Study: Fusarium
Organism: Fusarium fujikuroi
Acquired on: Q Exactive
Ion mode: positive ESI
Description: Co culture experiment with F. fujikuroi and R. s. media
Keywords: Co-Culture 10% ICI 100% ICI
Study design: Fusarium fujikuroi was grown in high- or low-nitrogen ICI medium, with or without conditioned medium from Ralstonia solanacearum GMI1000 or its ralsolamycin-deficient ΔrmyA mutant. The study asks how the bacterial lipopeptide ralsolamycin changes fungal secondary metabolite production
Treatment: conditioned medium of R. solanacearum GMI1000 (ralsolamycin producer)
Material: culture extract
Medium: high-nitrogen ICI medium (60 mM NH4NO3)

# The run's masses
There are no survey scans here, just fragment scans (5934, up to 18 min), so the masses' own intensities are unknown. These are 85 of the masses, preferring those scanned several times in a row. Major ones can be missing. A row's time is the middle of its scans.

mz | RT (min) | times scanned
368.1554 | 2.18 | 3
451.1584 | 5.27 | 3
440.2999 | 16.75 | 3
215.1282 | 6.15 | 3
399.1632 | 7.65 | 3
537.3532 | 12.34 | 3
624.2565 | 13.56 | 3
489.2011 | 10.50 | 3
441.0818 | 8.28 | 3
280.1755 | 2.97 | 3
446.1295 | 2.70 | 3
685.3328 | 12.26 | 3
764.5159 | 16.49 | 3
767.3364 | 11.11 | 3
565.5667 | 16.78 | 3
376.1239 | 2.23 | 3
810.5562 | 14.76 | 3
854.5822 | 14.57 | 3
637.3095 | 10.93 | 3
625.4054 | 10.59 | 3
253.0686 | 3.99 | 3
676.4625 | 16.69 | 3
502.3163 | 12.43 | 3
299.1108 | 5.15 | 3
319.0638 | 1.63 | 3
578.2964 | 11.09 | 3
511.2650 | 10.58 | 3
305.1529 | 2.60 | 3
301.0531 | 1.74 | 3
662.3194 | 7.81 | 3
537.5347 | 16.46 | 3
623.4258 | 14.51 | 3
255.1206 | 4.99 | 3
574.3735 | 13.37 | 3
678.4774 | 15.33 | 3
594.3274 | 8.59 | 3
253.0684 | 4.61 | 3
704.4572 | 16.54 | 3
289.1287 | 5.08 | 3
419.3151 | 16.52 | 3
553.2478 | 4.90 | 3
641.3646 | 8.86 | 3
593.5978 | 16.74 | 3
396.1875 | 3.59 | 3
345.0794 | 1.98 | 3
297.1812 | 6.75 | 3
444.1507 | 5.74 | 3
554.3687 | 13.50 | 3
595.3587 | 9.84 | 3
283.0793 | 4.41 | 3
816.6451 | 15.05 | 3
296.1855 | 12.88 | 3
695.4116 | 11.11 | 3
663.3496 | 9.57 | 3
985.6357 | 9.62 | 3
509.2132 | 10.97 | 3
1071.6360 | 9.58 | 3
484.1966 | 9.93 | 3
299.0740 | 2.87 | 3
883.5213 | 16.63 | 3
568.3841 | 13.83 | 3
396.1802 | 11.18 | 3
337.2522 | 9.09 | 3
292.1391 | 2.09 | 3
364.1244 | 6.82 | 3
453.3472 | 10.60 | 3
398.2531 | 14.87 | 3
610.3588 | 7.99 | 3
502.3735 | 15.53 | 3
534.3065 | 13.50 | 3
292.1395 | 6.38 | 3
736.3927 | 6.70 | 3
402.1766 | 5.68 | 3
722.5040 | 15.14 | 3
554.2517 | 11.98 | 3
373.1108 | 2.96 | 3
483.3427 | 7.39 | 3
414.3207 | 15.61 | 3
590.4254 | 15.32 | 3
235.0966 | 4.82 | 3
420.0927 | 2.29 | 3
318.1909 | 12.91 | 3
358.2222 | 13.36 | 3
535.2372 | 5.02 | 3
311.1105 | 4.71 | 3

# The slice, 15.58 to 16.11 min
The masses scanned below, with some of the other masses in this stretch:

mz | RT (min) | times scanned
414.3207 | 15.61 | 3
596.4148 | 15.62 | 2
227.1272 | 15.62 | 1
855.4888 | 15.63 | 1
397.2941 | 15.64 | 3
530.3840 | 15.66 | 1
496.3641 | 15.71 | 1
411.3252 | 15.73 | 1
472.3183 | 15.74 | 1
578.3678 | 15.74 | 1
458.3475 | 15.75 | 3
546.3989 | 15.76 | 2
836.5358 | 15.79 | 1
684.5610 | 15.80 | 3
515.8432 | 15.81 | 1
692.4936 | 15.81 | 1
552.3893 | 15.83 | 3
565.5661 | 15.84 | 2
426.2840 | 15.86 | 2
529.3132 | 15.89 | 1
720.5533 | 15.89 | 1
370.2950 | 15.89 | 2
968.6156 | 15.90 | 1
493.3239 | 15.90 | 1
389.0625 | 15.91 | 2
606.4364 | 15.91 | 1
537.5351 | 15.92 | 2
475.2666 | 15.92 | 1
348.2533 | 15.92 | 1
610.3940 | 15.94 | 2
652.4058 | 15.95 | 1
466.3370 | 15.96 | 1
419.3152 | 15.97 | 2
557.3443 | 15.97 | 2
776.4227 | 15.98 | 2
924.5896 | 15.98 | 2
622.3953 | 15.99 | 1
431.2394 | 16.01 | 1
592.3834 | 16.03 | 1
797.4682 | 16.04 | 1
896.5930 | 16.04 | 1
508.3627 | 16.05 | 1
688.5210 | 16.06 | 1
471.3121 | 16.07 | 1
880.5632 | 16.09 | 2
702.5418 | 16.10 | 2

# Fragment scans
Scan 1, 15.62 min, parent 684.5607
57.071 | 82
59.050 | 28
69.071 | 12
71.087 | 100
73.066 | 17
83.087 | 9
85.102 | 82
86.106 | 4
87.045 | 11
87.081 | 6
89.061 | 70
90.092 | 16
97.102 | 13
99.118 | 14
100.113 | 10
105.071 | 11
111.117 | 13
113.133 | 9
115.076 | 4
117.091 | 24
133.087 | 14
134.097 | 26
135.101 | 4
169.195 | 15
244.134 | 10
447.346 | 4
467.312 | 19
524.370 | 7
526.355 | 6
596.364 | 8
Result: Ion formula C36H78NO10+; adduct and structure open. Likely class: Organooxygen compounds.

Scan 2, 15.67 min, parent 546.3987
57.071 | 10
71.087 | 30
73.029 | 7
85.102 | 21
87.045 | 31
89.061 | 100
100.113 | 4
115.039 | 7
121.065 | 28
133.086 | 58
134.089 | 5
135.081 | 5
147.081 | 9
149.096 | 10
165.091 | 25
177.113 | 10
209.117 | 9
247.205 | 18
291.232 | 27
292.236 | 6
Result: Fragment formulas: 121.065 C8H9O+, 87.045 C4H7O2+, 71.087 C5H11+. Tentatively CCCCCCCCCc1ccc(OCCOCCOCCOCCOCCOCCOCCO)cc1 or a related isomer (C29H52O8, [M+NH4]+). Likely class: Benzene and substituted derivatives.
Ranked candidates for C29H52O8 [M+NH4]+:
0.22 CCCCCCCCCc1ccc(OCCOCCOCCOCCOCCOCCOCCO)cc1
0.18 CCCCCCC(C)(C)c1ccc(OCCOCCOCCOCCOCCOCCOCCO)cc1
0.60 not listed

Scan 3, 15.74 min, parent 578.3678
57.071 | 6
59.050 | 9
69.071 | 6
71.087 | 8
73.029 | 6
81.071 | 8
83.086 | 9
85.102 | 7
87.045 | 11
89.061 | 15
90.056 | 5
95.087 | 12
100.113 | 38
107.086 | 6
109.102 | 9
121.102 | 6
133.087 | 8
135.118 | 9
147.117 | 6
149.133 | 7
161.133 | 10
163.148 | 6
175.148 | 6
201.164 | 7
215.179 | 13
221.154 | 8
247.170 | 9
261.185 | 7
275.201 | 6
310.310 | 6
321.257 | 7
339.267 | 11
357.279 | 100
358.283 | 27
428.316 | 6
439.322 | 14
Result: Best ion formula, uncertain: C32H52NO8+.

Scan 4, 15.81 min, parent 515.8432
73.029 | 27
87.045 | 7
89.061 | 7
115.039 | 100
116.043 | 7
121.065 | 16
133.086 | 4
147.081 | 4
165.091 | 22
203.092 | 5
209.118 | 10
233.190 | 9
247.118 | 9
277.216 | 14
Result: Low-mass fragments fit 121.065 C8H9O+, 115.039 C5H7O3+, 89.061 C4H9O2+, 87.045 C4H7O2+.

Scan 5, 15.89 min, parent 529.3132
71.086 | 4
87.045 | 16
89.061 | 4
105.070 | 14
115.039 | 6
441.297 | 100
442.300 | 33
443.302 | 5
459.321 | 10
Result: Best ion formula, uncertain: C29H46NaO7+. Another ion of the same compound would help confirm this.

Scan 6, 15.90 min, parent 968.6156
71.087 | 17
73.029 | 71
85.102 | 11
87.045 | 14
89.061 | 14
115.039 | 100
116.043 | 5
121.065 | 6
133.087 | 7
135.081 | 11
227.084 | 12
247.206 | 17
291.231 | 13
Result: Low-mass fragments fit 135.081 C9H11O+, 115.039 C5H7O3+, 89.061 C4H9O2+, 87.045 C4H7O2+, 85.102 C6H13+.

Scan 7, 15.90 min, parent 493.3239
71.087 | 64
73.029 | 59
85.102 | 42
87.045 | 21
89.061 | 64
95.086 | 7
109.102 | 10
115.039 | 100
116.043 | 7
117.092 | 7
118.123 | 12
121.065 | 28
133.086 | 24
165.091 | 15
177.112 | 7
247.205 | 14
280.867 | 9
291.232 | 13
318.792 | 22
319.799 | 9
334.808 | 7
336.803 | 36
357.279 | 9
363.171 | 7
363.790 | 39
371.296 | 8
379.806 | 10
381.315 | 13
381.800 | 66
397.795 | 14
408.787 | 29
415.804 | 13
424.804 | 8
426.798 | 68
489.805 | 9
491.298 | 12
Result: Low-mass fragments fit 133.086 C6H13O3+, 121.065 C8H9O+, 115.039 C5H7O3+, 89.061 C4H9O2+, 85.102 C6H13+.

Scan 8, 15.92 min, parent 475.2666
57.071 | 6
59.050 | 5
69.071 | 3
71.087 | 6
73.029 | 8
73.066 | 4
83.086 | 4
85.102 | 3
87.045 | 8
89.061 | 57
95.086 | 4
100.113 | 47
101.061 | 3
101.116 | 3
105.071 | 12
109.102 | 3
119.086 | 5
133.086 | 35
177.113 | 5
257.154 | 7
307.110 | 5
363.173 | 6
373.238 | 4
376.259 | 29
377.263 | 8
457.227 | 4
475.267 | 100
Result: Likely formula C25H40O7 ([M+Na]+, ion C25H40NaO7+). Another ion of the same compound would help confirm this.

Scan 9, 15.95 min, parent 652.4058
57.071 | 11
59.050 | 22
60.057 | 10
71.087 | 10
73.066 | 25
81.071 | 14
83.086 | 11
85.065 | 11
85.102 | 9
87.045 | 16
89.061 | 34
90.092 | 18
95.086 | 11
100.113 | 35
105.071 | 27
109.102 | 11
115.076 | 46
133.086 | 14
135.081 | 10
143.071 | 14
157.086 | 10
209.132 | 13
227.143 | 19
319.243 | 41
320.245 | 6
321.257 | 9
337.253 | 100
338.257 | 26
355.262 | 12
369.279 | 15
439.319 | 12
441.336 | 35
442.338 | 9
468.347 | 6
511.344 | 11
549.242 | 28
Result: Best ion formula, uncertain: C35H58NO10+. This spectrum alone may not be enough to confirm it.

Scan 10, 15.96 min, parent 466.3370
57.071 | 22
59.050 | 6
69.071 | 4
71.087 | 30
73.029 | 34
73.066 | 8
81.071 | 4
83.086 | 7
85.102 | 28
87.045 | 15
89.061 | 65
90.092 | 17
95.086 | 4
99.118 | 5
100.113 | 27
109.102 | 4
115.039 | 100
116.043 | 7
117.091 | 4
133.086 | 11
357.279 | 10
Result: Fragment formulas: 115.039 C5H7O3+, 89.061 C4H9O2+, 73.029 C3H5O2+. Best ion formula, uncertain: C23H48NO8+.

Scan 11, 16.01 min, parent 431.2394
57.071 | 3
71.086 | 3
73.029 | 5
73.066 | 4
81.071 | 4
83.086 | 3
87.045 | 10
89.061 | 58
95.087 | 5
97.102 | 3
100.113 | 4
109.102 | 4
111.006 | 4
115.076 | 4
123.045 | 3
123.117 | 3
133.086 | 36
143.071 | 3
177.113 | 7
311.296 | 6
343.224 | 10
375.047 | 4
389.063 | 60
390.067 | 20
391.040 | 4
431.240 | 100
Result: Low-mass fragments fit 133.086 C6H13O3+, 109.102 C8H13+, 95.087 C7H11+, 89.061 C4H9O2+, 87.045 C4H7O2+.

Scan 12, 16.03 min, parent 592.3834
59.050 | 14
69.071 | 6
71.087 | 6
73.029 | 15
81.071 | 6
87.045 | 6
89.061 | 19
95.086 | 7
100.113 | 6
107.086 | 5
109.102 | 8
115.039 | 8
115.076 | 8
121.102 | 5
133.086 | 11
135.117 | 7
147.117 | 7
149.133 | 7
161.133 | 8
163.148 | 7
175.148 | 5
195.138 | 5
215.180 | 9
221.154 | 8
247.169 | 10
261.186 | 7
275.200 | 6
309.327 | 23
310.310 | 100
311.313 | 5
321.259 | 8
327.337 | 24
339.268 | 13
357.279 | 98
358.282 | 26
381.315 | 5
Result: Low-mass fragments fit 161.133 C12H17+, 115.076 C6H11O2+, 115.039 C5H7O3+, 109.102 C8H13+, 89.061 C4H9O2+.

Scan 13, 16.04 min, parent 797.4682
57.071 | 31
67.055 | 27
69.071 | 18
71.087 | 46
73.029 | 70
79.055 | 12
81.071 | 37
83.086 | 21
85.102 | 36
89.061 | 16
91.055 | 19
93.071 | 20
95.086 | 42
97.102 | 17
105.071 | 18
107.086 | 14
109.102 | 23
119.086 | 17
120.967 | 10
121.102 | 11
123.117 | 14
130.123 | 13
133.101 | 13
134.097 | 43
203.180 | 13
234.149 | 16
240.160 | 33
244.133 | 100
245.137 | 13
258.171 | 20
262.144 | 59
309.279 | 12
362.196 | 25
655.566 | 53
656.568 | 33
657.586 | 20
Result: Low-mass fragments fit 134.097 C9H12N+, 109.102 C8H13+, 95.086 C7H11+, 85.102 C6H13+, 81.071 C6H9+.

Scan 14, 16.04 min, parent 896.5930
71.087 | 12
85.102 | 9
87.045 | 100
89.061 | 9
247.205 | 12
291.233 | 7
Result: Likely formula C45H82O16 ([M+NH4]+, ion C45H86NO16+).
Ranked candidates for C45H82O16 [M+NH4]+:
0.22 CCCCCCCCCc1ccc(OCCOCCOCCOCCOCCOCCOCCOCCOCCOCCOCCOCCOCCOCCOC(C)=O)cc1 (in silico)
0.78 not listed

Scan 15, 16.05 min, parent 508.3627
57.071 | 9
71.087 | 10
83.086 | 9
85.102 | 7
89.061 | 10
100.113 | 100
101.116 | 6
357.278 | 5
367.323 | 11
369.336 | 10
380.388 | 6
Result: Low-mass fragments fit 100.113 C6H14N+, 89.061 C4H9O2+, 85.102 C6H13+, 83.086 C6H11+. Tentative formulas, best first: C29H50NO6+, score 0.77.

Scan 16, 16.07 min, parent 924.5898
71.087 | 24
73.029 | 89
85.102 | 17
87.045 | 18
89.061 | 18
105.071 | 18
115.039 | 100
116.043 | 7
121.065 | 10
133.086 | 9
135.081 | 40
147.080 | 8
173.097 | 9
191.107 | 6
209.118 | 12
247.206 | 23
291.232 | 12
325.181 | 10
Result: Low-mass fragments fit 135.081 C9H11O+, 115.039 C5H7O3+, 105.071 C8H9+, 89.061 C4H9O2+, 87.045 C4H7O2+.

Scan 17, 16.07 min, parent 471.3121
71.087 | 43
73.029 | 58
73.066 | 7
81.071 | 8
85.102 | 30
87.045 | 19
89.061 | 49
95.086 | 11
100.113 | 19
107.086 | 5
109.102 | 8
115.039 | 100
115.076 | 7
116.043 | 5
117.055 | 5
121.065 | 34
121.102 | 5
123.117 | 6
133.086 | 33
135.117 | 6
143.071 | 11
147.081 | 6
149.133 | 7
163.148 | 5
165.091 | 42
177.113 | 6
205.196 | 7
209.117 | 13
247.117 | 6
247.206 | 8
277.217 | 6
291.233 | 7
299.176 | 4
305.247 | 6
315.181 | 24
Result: Low-mass fragments fit 133.086 C6H13O3+, 121.065 C8H9O+, 115.039 C5H7O3+, 89.061 C4H9O2+, 85.102 C6H13+.

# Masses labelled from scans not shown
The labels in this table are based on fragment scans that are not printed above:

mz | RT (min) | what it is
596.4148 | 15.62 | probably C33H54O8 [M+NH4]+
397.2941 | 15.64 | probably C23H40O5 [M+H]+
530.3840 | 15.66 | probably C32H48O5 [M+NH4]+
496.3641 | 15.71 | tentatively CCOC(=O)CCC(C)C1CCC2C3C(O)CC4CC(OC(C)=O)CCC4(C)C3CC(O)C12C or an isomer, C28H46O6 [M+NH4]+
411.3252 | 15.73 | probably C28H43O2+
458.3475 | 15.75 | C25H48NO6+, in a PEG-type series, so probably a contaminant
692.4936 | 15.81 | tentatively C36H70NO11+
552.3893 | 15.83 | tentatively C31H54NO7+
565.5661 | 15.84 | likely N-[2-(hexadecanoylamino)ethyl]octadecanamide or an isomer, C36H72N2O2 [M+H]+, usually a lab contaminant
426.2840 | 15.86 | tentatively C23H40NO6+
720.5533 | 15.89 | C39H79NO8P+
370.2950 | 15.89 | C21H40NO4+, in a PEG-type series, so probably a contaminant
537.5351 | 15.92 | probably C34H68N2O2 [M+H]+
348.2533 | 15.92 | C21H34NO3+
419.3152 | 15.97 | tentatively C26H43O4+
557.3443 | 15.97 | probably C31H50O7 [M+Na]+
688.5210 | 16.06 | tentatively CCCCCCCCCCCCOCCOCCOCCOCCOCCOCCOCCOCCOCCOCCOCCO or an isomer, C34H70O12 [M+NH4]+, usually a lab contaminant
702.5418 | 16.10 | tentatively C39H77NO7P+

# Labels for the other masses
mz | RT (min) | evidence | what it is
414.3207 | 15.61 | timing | probably [M+NH4]+ of the molecule that gives 397.2941 (C23H40O5)
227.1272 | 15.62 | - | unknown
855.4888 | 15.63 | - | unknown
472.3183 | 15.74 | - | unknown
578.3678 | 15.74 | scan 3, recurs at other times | tentatively C32H52NO8+ (perhaps background, or a peak's tail)
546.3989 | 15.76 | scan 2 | tentatively CCCCCCCCCc1ccc(OCCOCCOCCOCCOCCOCCOCCO)cc1 or an isomer, C29H52O8 [M+NH4]+, usually a lab contaminant
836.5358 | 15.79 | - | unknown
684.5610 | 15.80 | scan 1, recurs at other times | C36H78NO10+ (perhaps background, or a peak's tail)
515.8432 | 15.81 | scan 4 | unknown
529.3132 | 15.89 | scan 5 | tentatively C29H46NaO7+
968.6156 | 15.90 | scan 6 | unknown
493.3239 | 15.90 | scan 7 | unknown
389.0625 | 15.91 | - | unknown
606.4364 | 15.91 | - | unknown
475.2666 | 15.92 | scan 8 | probably C25H40O7 [M+Na]+
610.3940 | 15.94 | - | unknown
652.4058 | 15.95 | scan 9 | tentatively C35H58NO10+
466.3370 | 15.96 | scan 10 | tentatively C23H48NO8+
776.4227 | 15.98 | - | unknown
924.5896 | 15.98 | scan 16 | unknown
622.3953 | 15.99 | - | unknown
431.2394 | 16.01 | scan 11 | unknown
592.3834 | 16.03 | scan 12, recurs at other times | unknown (perhaps background, or a peak's tail)
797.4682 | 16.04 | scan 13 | unknown
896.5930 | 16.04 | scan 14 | probably C45H82O16 [M+NH4]+
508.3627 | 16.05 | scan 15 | unknown
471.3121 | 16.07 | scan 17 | unknown
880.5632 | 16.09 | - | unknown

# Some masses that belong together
- At 15.64 min, 2 masses probably come from one molecule, C23H40O5: 397.2941 [M+H]+ and 414.3207 [M+NH4]+.